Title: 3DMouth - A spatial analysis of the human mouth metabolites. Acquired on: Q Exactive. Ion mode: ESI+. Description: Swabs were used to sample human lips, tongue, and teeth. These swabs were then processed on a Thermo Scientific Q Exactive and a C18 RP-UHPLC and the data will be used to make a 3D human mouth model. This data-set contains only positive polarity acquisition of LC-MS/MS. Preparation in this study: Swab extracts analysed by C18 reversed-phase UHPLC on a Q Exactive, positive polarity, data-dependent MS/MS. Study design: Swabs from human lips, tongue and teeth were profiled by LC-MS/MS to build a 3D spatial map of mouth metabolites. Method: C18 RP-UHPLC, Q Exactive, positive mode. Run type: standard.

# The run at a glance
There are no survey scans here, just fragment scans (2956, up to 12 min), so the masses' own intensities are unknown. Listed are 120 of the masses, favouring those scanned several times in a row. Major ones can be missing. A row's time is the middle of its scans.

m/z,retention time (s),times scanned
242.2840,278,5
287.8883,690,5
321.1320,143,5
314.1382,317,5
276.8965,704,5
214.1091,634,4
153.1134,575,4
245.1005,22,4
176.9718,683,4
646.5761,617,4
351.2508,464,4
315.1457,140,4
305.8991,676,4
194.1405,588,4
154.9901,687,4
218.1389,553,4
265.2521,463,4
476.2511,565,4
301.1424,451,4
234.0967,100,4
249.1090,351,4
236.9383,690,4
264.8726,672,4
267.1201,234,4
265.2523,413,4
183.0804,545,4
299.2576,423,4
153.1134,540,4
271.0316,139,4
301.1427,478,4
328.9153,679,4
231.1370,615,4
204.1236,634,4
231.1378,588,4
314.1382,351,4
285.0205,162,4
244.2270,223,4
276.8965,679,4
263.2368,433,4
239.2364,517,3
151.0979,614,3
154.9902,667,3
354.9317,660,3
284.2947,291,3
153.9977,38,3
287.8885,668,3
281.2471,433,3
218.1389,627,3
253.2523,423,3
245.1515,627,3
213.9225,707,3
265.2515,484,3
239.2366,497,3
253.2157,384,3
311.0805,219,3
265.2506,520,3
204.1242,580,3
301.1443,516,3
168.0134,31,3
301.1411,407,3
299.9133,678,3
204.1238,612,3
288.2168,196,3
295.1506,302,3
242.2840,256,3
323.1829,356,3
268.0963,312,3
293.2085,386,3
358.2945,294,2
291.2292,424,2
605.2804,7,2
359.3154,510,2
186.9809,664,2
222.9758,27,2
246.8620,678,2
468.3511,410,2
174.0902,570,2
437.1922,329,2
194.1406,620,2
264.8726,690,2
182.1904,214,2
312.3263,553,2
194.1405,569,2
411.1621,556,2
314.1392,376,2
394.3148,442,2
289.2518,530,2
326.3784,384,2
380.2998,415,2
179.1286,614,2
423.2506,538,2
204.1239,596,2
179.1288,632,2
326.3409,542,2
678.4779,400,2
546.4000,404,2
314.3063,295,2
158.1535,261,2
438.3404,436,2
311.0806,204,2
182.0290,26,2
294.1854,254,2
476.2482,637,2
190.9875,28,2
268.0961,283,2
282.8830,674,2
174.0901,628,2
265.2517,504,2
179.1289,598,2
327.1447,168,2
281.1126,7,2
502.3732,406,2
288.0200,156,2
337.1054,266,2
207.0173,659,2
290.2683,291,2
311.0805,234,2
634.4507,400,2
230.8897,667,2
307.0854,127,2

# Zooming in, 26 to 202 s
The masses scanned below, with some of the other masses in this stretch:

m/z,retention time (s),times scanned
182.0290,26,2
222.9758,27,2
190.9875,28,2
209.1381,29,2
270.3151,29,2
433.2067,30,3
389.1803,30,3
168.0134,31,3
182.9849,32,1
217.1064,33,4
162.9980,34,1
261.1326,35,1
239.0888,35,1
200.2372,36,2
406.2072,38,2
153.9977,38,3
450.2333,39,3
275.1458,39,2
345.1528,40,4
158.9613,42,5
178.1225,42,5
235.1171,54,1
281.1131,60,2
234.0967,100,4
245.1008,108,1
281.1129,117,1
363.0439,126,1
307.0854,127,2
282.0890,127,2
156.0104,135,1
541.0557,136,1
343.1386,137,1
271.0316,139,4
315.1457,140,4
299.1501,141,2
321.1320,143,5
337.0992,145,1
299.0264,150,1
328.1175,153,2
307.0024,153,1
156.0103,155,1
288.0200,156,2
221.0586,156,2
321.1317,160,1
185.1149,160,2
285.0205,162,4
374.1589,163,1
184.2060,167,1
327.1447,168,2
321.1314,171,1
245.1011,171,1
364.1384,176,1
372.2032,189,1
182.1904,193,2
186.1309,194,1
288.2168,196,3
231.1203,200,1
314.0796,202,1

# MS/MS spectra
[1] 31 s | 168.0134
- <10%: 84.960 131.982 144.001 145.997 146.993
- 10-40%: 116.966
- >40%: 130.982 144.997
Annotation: Reads as inorganic or metal-containing ion. This scan alone may not settle the call.

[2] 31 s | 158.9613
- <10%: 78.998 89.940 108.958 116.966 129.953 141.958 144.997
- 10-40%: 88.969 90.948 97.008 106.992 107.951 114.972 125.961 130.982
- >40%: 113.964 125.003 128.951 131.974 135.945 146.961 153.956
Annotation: Reads as salt cluster ion.

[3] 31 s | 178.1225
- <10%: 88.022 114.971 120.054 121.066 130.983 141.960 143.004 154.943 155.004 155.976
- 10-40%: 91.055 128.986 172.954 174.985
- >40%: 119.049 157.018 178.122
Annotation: Ion formula probably C11H16NO+. This scan alone may not settle the call.

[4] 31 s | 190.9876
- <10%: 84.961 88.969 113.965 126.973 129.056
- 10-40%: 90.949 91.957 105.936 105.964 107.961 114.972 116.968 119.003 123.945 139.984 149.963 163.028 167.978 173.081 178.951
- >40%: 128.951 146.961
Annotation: Reads as inorganic or metal-containing ion.

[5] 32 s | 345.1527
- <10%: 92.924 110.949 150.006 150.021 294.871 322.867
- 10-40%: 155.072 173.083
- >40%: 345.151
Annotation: Ion formula C14H26NaO8+; adduct and structure open. This ion alone may not settle the call.

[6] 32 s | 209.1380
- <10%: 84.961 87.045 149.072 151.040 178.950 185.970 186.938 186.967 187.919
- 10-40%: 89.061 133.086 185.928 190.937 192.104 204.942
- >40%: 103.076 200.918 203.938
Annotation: Ion formula C9H21O5+; adduct and structure open. Some main peaks are unassigned, so the spectrum may be mixed.

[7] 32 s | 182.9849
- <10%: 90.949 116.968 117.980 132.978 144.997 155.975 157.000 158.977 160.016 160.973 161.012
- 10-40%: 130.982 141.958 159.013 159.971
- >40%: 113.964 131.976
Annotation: Reads as inorganic or metal-containing ion.

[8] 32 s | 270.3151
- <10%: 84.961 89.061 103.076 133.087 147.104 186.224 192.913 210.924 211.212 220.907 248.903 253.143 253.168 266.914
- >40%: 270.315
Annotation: Ion formula probably C18H40N+.

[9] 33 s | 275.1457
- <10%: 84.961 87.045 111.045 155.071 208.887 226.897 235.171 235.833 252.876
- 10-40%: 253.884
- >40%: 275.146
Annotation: Ion formula C11H24NaO6+; adduct and structure open. This ion alone may not settle the call.

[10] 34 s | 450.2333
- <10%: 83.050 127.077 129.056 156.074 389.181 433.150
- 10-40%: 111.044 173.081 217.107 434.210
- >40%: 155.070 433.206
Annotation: [M+NH4]+ of C20H32O10, probably 1,4,7,14,17,20-hexaoxacyclohexacosane-8,13,21,26-tetrone, O=C1CCCCC(=O)OCCOCCOC(=O)CCCCC(=O)OCCOCCO1. Likely class: Carboxylic acids and derivatives.
Peak formulas, by exact mass:
433.206 C20H33O10+ (NH3 lost)
389.181 C18H29O9+ (C2H7NO lost)
217.107 C10H17O5+
173.081 C8H13O4+
155.070 C8H11O3+
129.056 C6H9O3+
127.077 C7H11O2+
111.044 C6H7O2+
Chance of each structure for C20H32O10 [M+NH4]+:
1,4,7,14,17,20-hexaoxacyclohexacosane-8,13,21,26-tetrone, O=C1CCCCC(=O)OCCOCCOC(=O)CCCCC(=O)OCCOCCO1: 0.74
none of these: 0.26

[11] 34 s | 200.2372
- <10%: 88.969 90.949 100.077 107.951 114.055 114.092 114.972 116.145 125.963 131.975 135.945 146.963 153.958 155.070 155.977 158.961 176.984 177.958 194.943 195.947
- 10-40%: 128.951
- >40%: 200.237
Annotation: Ion formula probably C13H30N+.

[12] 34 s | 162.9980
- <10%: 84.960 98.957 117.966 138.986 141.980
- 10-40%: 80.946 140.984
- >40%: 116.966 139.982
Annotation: Reads as inorganic or metal-containing ion.

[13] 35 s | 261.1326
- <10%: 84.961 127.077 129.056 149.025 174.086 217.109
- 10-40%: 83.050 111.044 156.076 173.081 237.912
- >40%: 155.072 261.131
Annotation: Likely magnesium adduct ion: MgC12H19N3O2+.

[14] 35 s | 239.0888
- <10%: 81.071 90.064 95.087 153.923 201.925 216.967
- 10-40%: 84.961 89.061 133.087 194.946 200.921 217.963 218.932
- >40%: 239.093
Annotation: Small ions: 95.087 C7H11+, 89.061 C4H9O2+, 81.071 C6H9+. Commonly read as 89.061 (polyethylene glycol unit), though other structures fit. Formula: undetermined. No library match.

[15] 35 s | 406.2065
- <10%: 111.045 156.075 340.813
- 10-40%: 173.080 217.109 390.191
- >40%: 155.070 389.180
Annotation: Tentatively 1,4,7,14,17-pentaoxacyclotricosane-8,13,18,23-tetrone, O=C1CCCCC(=O)OCCOC(=O)CCCCC(=O)OCCOCCO1 or a related isomer (C18H28O9, [M+NH4]+). Likely class: Carboxylic acids and derivatives.
Peak formulas, by exact mass:
390.191 C18H30O9+•
389.180 C18H29O9+ (NH3 lost)
217.109 C13H15NO2+•
173.080 C8H13O4+
155.070 C8H11O3+
111.045 C6H7O2+
Chance of each structure for C18H28O9 [M+NH4]+:
1,4,7,14,17-pentaoxacyclotricosane-8,13,18,23-tetrone, O=C1CCCCC(=O)OCCOC(=O)CCCCC(=O)OCCOCCO1: 0.38
none of these: 0.62

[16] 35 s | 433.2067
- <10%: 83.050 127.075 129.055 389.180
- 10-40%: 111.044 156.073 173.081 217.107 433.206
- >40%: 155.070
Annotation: [M+H]+ of C20H32O10; best candidate, uncertain: 1,4,7,14,17,20-hexaoxacyclohexacosane-8,13,21,26-tetrone, O=C1CCCCC(=O)OCCOCCOC(=O)CCCCC(=O)OCCOCCO1. Likely class: Carboxylic acids and derivatives.
Peak formulas, by exact mass:
433.206 C20H33O10+ precursor
389.180 C18H29O9+ (C2H4O lost)
217.107 C10H17O5+
173.081 C8H13O4+
155.070 C8H11O3+
129.055 C6H9O3+
127.075 C7H11O2+
111.044 C6H7O2+
83.050 C5H7O+
Chance of each structure for C20H32O10 [M+H]+:
1,4,7,14,17,20-hexaoxacyclohexacosane-8,13,21,26-tetrone, O=C1CCCCC(=O)OCCOCCOC(=O)CCCCC(=O)OCCOCCO1: 0.67
none of these: 0.33

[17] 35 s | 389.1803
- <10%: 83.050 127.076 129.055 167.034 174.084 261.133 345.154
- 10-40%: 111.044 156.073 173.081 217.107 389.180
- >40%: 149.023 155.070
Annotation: [M+H]+ of C18H28O9; best candidate, uncertain: 1,4,7,14,17-pentaoxacyclotricosane-8,13,18,23-tetrone, O=C1CCCCC(=O)OCCOC(=O)CCCCC(=O)OCCOCCO1.
Peak formulas, by exact mass:
389.180 C18H29O9+ precursor
345.154 C16H25O8+ (C2H4O lost)
261.133 C12H21O6+ (C6H8O3 lost)
217.107 C10H17O5+ (C8H12O4 lost)
173.081 C8H13O4+
167.034 C8H7O4+
155.070 C8H11O3+
149.023 C8H5O3+
129.055 C6H9O3+
127.076 C7H11O2+
111.044 C6H7O2+
83.050 C5H7O+
Chance of each structure for C18H28O9 [M+H]+:
1,4,7,14,17-pentaoxacyclotricosane-8,13,18,23-tetrone, O=C1CCCCC(=O)OCCOC(=O)CCCCC(=O)OCCOCCO1: 0.65
none of these: 0.35

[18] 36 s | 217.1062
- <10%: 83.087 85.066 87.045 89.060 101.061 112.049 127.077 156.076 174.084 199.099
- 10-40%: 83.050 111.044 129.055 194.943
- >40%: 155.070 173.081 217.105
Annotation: Tentative formulas, best first: C10H17O5+ 0.76. The first would be C10H16O5 as [M+H]+. Under C10H17O5+: peaks explained: 173.081 C8H13O4+, 155.070 C8H11O3+, 129.055 C6H9O3+, 111.044 C6H7O2+, 101.061 C5H9O2+, 89.060 C4H9O2+, 87.045 C4H7O2+, 83.050 C5H7O+. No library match.

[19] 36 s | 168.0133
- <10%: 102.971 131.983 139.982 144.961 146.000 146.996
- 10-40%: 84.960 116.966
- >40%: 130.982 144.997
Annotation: Reads as inorganic or metal-containing ion. This scan alone may not settle the call.

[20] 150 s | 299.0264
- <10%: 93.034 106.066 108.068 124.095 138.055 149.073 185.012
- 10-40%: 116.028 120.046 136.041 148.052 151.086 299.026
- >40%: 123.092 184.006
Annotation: Likely formula C10H10N4O3S2 ([M+H]+, ion C10H11N4O3S2+). Likely class: Benzene and substituted derivatives.
Peak formulas, by exact mass:
299.026 C10H11N4O3S2+ precursor
184.006 C7H6NO3S+ (C3H5N3S lost)
151.086 C8H11N2O+ (C2N2O2S2 lost)
138.055 C7H8NO2+ (C3H3N3OS2 lost)
123.092 C7H11N2+ (C3N2O3S2 lost)
120.046 C7H6NO+ (C3H5N3O2S2 lost)
116.028 C3H6N3S+ (C7H5NO3S lost)
106.066 C7H8N+ (C3H3N3O3S2 lost)
93.034 C6H5O+
Chance of each structure for C10H10N4O3S2 [M+H]+:
Cc1nnc(NS(=O)(=O)c2ccc(NC=O)cc2)s1 (in silico): 0.16
CN(c1nncs1)S(=O)(=O)c1ccc(NC=O)cc1 (in silico): 0.03
none of these: 0.81

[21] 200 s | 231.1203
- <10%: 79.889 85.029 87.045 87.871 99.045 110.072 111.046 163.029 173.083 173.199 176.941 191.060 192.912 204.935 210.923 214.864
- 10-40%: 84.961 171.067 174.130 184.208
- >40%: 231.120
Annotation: Ion formula C9H20NaO5+; adduct and structure open. This ion alone may not settle the call.

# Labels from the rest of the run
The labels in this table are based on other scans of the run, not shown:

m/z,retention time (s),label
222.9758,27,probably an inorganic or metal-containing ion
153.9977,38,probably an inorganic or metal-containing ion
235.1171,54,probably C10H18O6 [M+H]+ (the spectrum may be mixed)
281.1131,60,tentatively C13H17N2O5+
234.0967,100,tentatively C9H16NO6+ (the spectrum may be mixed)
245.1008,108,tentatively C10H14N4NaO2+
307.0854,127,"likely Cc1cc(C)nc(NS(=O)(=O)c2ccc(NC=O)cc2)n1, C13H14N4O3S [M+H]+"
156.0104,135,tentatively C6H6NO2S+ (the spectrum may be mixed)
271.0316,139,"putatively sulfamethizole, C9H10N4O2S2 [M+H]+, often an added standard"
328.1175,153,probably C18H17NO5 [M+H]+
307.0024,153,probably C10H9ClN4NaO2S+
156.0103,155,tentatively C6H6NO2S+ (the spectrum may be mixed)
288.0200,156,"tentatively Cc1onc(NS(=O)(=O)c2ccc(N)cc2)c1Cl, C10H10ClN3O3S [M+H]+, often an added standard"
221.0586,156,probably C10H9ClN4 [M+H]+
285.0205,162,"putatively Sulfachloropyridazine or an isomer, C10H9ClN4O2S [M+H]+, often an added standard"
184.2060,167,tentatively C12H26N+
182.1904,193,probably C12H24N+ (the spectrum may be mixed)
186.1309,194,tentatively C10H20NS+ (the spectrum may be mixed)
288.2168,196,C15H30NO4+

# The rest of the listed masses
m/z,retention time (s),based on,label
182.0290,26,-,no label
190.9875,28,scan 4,probably an inorganic or metal-containing ion
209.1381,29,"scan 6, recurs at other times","probably C9H21O5+ (the spectrum may be mixed) (perhaps background, or a peak's tail)"
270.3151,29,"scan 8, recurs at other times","tentatively C18H40N+ (perhaps background, or a peak's tail)"
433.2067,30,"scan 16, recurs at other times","tentatively 1,4,7,14,17,20-hexaoxacyclohexacosane-8,13,21,26-tetrone, C20H32O10 [M+H]+, usually a lab contaminant (perhaps background, or a peak's tail)"
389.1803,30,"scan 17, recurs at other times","tentatively 1,4,7,14,17-pentaoxacyclotricosane-8,13,18,23-tetrone, C18H28O9 [M+H]+, usually a lab contaminant (perhaps background, or a peak's tail)"
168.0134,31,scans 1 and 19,probably an inorganic or metal-containing ion
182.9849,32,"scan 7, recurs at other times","probably an inorganic or metal-containing ion (perhaps background, or a peak's tail)"
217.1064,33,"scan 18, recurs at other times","no label (perhaps background, or a peak's tail)"
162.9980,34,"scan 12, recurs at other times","probably an inorganic or metal-containing ion (perhaps background, or a peak's tail)"
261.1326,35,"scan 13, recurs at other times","probably a magnesium adduct ion (perhaps background, or a peak's tail)"
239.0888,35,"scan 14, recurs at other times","no label (perhaps background, or a peak's tail)"
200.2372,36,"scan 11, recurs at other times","tentatively C13H30N+ (perhaps background, or a peak's tail)"
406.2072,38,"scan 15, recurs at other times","tentatively 1,4,7,14,17-pentaoxacyclotricosane-8,13,18,23-tetrone or an isomer, C18H28O9 [M+NH4]+, usually a lab contaminant (perhaps background, or a peak's tail)"
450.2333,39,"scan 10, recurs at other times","likely 1,4,7,14,17,20-hexaoxacyclohexacosane-8,13,21,26-tetrone, C20H32O10 [M+NH4]+, usually a lab contaminant (perhaps background, or a peak's tail)"
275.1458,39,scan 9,probably C11H24NaO6+
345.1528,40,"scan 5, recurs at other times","probably C14H26NaO8+ (perhaps background, or a peak's tail)"
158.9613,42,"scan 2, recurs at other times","probably a salt cluster ion (perhaps background, or a peak's tail)"
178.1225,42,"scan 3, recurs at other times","tentatively C11H16NO+ (perhaps background, or a peak's tail)"
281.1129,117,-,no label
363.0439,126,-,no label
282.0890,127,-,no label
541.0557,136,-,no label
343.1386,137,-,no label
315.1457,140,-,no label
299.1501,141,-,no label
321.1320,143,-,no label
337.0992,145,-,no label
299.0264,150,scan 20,probably C10H10N4O3S2 [M+H]+
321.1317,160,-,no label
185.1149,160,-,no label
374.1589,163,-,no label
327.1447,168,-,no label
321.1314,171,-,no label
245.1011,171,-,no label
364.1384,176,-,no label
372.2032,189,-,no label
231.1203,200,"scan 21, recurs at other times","probably C9H20NaO5+ (perhaps background, or a peak's tail)"
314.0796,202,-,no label